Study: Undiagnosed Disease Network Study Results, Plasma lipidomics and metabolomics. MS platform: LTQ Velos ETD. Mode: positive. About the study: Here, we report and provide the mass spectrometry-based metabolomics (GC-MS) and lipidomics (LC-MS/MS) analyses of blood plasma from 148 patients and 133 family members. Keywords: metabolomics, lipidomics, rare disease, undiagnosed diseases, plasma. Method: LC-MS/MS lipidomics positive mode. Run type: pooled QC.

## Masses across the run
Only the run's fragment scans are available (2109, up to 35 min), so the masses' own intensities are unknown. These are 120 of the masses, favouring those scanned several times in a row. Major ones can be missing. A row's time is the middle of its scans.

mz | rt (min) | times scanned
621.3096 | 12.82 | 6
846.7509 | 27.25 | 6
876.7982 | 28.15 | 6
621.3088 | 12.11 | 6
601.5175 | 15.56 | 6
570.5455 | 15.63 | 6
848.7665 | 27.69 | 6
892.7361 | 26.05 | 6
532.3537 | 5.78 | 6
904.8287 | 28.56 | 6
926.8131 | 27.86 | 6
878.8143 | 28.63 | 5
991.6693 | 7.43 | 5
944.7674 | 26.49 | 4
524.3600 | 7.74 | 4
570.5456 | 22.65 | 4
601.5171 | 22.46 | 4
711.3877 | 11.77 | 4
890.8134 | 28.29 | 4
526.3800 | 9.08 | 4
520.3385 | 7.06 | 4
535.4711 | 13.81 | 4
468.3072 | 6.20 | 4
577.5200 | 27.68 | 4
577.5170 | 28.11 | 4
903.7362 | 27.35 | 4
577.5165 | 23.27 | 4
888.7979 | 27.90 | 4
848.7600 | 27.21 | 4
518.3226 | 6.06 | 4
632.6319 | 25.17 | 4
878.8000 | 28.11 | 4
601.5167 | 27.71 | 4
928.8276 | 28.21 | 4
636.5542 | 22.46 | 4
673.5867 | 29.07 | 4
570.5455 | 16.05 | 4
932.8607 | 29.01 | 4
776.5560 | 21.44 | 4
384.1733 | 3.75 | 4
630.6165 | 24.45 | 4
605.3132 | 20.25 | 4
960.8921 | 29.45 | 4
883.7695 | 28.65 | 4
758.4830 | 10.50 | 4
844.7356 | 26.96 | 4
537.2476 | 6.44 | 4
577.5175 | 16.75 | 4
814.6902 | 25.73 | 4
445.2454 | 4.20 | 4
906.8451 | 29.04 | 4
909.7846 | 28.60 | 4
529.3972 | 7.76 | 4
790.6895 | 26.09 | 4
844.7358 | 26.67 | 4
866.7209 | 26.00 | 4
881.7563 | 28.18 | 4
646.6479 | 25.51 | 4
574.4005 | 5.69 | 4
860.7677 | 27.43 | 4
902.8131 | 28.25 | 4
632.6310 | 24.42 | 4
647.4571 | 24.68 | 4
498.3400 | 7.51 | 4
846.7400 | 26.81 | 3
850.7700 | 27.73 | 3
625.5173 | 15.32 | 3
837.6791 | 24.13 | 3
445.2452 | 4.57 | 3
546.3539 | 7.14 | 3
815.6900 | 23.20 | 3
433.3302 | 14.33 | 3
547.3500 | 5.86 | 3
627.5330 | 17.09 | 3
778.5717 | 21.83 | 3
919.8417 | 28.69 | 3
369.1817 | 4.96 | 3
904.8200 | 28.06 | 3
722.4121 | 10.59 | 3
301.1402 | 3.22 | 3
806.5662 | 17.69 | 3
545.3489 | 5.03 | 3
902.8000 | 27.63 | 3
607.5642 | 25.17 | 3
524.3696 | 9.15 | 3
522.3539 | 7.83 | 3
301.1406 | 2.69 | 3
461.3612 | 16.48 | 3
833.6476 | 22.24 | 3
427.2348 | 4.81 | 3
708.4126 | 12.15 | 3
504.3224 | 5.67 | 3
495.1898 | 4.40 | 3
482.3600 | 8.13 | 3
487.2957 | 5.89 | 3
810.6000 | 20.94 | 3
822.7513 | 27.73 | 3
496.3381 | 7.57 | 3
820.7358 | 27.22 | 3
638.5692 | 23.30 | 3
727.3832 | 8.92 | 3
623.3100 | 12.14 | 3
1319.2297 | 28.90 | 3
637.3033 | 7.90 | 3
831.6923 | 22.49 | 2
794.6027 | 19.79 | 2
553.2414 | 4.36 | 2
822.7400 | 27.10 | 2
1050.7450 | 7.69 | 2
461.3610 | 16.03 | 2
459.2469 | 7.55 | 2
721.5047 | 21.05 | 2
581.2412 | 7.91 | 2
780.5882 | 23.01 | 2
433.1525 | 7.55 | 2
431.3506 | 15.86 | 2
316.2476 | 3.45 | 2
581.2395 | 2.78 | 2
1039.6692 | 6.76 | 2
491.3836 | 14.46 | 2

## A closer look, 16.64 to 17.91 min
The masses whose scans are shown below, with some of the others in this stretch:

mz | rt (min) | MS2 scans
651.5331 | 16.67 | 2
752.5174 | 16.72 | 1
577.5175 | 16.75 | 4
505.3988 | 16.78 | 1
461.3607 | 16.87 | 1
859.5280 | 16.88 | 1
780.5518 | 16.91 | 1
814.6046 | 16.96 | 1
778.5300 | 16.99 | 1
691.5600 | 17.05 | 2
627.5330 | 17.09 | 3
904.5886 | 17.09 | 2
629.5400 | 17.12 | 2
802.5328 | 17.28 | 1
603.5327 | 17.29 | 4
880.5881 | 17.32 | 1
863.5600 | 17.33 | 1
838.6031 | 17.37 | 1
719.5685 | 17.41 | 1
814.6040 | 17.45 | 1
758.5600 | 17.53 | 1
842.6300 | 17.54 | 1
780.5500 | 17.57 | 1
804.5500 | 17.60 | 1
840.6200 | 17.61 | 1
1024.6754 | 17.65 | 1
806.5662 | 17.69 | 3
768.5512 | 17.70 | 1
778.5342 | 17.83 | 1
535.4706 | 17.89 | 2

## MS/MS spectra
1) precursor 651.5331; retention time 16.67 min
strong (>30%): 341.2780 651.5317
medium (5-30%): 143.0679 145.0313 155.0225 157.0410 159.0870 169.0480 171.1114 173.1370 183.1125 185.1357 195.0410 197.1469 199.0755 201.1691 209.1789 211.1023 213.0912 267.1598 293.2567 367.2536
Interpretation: Best ion formula, uncertain: C43H71O4+. A better scan would help confirm this. Some main peaks are unassigned, so the spectrum may be mixed.

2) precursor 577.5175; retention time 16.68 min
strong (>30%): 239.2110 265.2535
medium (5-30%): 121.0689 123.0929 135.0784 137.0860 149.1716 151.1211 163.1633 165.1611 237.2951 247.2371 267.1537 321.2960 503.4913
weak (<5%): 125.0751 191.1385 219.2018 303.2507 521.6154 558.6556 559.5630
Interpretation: Best ion formula, uncertain: C37H69O4+.

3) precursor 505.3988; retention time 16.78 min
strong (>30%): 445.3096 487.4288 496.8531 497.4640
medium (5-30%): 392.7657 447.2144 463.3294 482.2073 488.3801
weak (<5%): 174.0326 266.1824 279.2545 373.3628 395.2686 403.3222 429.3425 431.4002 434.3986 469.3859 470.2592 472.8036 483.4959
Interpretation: Best ion formula, uncertain: C30H53N2O4+. A better scan would help confirm this. Some main peaks are unassigned, so the spectrum may be mixed.

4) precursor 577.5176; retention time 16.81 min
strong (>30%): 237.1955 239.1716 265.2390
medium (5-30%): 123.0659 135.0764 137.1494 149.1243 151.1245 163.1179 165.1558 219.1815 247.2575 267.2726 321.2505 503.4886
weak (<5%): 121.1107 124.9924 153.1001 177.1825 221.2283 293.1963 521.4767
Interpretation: The ion is C37H69O4+. A better scan would help confirm this.

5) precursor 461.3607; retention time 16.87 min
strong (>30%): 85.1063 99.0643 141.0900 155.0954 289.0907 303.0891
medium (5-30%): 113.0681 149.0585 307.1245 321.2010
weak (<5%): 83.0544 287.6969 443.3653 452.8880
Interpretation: Best ion formula, uncertain: C29H49O4+. A better scan would help confirm this. Some main peaks are unassigned, so the spectrum may be mixed.

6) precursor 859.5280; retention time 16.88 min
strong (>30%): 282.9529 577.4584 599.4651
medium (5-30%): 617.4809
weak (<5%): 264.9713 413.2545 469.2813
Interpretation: Best ion formula, uncertain: C43H81NaO13P+. A better scan would help confirm this.

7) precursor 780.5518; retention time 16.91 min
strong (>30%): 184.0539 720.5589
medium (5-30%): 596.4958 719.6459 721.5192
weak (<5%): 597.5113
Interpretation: Best ion formula, uncertain: C44H79NO8P+. A better scan would help confirm this.

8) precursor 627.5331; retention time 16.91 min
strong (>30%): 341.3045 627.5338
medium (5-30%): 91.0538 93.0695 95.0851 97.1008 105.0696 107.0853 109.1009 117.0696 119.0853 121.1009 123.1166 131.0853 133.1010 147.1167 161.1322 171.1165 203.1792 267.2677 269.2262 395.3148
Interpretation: Best ion formula, uncertain: C41H71O4+.
Peak formulas, by exact mass:
- 91.0538 = C7H7+
- 93.0695 = C7H9+
- 95.0851 = C7H11+
- 97.1008 = C7H13+
- 105.0696 = C8H9+
- 107.0853 = C8H11+
- 109.1009 = C8H13+
- 117.0696 = C9H9+
- 119.0853 = C9H11+
- 121.1009 = C9H13+
- 123.1166 = C9H15+
- 131.0853 = C10H11+
- 133.1010 = C10H13+
- 147.1167 = C11H15+
- 161.1322 = C12H17+
- 171.1165 = C13H15+
- 203.1792 = C15H23+
- 267.2677 = C18H35O+
- 269.2262 = C20H29+
- 341.3045 = C21H41O3+
- 395.3148 = C24H43O4+
- 627.5338 = precursor

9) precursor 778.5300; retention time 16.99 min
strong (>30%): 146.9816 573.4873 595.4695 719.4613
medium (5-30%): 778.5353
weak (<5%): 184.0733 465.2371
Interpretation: Best ion formula, uncertain: C42H78NNaO8P+.
Peak formulas, by exact mass:
- 146.9816 = C2H5NaO4P+
- 573.4873 = C37H65O4+
- 719.4613 = C39H69NaO8P+ (loss of C3H9N)
- 778.5353 = precursor

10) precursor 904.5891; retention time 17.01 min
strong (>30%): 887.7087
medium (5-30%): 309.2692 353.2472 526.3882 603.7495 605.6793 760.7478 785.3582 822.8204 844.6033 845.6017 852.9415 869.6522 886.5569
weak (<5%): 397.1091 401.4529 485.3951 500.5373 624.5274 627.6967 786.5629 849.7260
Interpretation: Best ion formula, uncertain: C47H87NO13P+.

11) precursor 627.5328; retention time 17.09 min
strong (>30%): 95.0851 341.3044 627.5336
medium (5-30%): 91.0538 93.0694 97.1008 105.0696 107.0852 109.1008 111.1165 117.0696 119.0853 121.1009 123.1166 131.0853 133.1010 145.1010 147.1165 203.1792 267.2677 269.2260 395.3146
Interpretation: Best ion formula, uncertain: C41H71O4+.
Peak formulas, by exact mass:
- 91.0538 = C7H7+
- 93.0694 = C7H9+
- 95.0851 = C7H11+
- 97.1008 = C7H13+
- 105.0696 = C8H9+
- 107.0852 = C8H11+
- 109.1008 = C8H13+
- 111.1165 = C8H15+
- 117.0696 = C9H9+
- 119.0853 = C9H11+
- 121.1009 = C9H13+
- 123.1166 = C9H15+
- 131.0853 = C10H11+
- 133.1010 = C10H13+
- 145.1010 = C11H13+
- 147.1165 = C11H15+
- 203.1792 = C15H23+
- 267.2677 = C18H35O+
- 269.2260 = C20H29+
- 341.3044 = C21H41O3+
- 395.3146 = C24H43O4+
- 627.5336 = precursor

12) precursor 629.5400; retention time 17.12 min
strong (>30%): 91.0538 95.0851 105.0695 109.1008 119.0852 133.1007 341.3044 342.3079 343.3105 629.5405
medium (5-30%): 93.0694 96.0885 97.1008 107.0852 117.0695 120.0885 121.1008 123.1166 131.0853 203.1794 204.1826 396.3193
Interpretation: Best ion formula, uncertain: C41H71O4+. Class: Glycerolipids. The selected precursor is its M+2 isotope peak.

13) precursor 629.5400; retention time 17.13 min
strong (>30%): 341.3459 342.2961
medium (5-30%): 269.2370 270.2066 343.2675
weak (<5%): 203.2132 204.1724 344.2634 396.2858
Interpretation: Best ion formula, uncertain: C41H71O4+. The selected precursor is its M+2 isotope peak.

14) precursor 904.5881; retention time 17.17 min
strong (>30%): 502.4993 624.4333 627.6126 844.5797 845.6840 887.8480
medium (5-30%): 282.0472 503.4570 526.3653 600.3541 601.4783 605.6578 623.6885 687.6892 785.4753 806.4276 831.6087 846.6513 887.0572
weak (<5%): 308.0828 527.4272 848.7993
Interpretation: Best ion formula, uncertain: C47H87NO13P+.
Peak formulas, by exact mass:
- 502.4993 = C34H64NO+
- 503.4570 = C30H64O3P+
- 526.3653 = C29H53NO5P+

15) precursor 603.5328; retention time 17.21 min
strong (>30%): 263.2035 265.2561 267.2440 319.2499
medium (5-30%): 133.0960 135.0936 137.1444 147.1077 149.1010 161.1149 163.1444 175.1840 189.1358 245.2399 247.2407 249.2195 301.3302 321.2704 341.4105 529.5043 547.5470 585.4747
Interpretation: Best ion formula, uncertain: C39H71O4+. A better scan would help confirm this.

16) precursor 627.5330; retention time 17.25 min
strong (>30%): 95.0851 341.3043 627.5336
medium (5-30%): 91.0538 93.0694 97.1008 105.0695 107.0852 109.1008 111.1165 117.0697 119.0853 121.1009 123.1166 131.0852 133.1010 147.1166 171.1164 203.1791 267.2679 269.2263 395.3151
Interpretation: Best ion formula, uncertain: C41H71O4+.
Peak formulas, by exact mass:
- 91.0538 = C7H7+
- 93.0694 = C7H9+
- 95.0851 = C7H11+
- 97.1008 = C7H13+
- 105.0695 = C8H9+
- 107.0852 = C8H11+
- 109.1008 = C8H13+
- 111.1165 = C8H15+
- 117.0697 = C9H9+
- 119.0853 = C9H11+
- 121.1009 = C9H13+
- 123.1166 = C9H15+
- 131.0852 = C10H11+
- 133.1010 = C10H13+
- 147.1166 = C11H15+
- 171.1164 = C13H15+
- 203.1791 = C15H23+
- 267.2679 = C18H35O+
- 269.2263 = C20H29+
- 341.3043 = C21H41O3+
- 395.3151 = C24H43O4+
- 627.5336 = precursor

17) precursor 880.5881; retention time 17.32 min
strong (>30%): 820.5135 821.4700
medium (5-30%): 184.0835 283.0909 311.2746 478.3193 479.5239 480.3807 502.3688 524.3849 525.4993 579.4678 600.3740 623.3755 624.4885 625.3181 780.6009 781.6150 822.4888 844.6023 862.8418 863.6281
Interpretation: Best ion formula, uncertain: C45H87NO13P+. A better scan would help confirm this.

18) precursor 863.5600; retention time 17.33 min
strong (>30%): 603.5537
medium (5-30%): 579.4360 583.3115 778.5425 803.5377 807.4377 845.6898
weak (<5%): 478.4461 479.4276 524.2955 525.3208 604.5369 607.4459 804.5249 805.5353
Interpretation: Likely formula C45H83O13P ([M+H]+, ion C45H84O13P+). A better scan would help confirm this.
Peak formulas, by exact mass:
- 579.4360 = C31H64O7P+
- 603.5537 = C36H75O6+
- 607.4459 = C36H64O5P+

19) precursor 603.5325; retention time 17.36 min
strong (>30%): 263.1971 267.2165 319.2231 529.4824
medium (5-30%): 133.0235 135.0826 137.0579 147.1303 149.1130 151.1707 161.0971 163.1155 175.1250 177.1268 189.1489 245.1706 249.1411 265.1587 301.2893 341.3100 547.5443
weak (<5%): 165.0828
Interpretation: Best ion formula, uncertain: C39H71O4+.

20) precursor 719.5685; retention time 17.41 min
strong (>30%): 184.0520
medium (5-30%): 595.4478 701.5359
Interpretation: Likely formula C39H79N2O7P ([M+H]+, ion C39H80N2O7P+). A better scan would help confirm this.

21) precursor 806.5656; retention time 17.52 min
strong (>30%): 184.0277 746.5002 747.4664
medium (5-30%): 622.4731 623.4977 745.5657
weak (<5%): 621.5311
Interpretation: Best ion formula, uncertain: C44H82NNaO8P+. Some main peaks are unassigned, so the spectrum may be mixed.

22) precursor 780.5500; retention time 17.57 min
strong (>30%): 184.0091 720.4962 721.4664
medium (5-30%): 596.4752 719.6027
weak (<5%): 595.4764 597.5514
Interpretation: Best ion formula, uncertain: C44H79NO8P+. A better scan would help confirm this.

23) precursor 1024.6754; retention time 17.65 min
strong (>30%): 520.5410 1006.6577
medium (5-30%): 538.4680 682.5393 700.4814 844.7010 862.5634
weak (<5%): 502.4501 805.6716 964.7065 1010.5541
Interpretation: Best ion formula, uncertain: C52H98NO18+. A better scan would help confirm this.

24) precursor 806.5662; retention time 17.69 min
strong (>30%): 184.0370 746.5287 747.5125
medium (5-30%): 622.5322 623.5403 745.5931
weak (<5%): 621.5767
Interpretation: Likely formula C46H80NO8P ([M+H]+, ion C46H81NO8P+).

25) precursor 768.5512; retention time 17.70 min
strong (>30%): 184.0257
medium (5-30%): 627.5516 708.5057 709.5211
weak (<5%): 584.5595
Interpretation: Best ion formula, uncertain: C43H79NO8P+. A better scan would help confirm this.

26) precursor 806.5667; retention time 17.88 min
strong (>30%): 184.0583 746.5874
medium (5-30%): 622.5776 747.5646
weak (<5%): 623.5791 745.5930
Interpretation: Best ion formula, uncertain: C46H81NO8P+.

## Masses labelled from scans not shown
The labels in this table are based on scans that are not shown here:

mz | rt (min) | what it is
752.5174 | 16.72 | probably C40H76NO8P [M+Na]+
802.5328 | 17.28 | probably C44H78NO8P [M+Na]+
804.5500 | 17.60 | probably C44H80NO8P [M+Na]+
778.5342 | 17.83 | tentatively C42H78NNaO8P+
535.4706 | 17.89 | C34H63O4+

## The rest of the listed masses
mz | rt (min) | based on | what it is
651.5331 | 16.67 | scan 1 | tentatively C43H71O4+ (the spectrum may be mixed)
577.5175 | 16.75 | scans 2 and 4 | tentatively C37H69O4+
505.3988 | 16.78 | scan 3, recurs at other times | tentatively C30H53N2O4+ (the spectrum may be mixed) (perhaps background, or a peak's tail)
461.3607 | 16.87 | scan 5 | tentatively C29H49O4+ (the spectrum may be mixed)
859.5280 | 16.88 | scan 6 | tentatively C43H81NaO13P+
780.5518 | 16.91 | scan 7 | tentatively C44H79NO8P+
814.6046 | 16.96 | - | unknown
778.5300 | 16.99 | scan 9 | tentatively C42H78NNaO8P+
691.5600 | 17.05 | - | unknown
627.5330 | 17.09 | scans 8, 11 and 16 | tentatively C41H71O4+
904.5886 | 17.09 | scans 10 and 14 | tentatively C47H87NO13P+
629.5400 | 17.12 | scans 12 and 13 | perhaps an isotope peak of C41H71O4+
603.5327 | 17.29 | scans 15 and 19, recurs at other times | tentatively C39H71O4+ (perhaps background, or a peak's tail)
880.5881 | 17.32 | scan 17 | tentatively C45H87NO13P+
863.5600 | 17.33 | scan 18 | probably C45H83O13P [M+H]+
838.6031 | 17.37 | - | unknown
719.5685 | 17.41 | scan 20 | probably C39H79N2O7P [M+H]+
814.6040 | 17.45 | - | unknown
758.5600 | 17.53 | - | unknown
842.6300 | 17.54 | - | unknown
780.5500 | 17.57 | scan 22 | tentatively C44H79NO8P+
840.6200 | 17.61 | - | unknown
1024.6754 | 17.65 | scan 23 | tentatively C52H98NO18+
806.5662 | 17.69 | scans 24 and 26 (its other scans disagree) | probably C46H80NO8P [M+H]+
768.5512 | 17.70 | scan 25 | tentatively C43H79NO8P+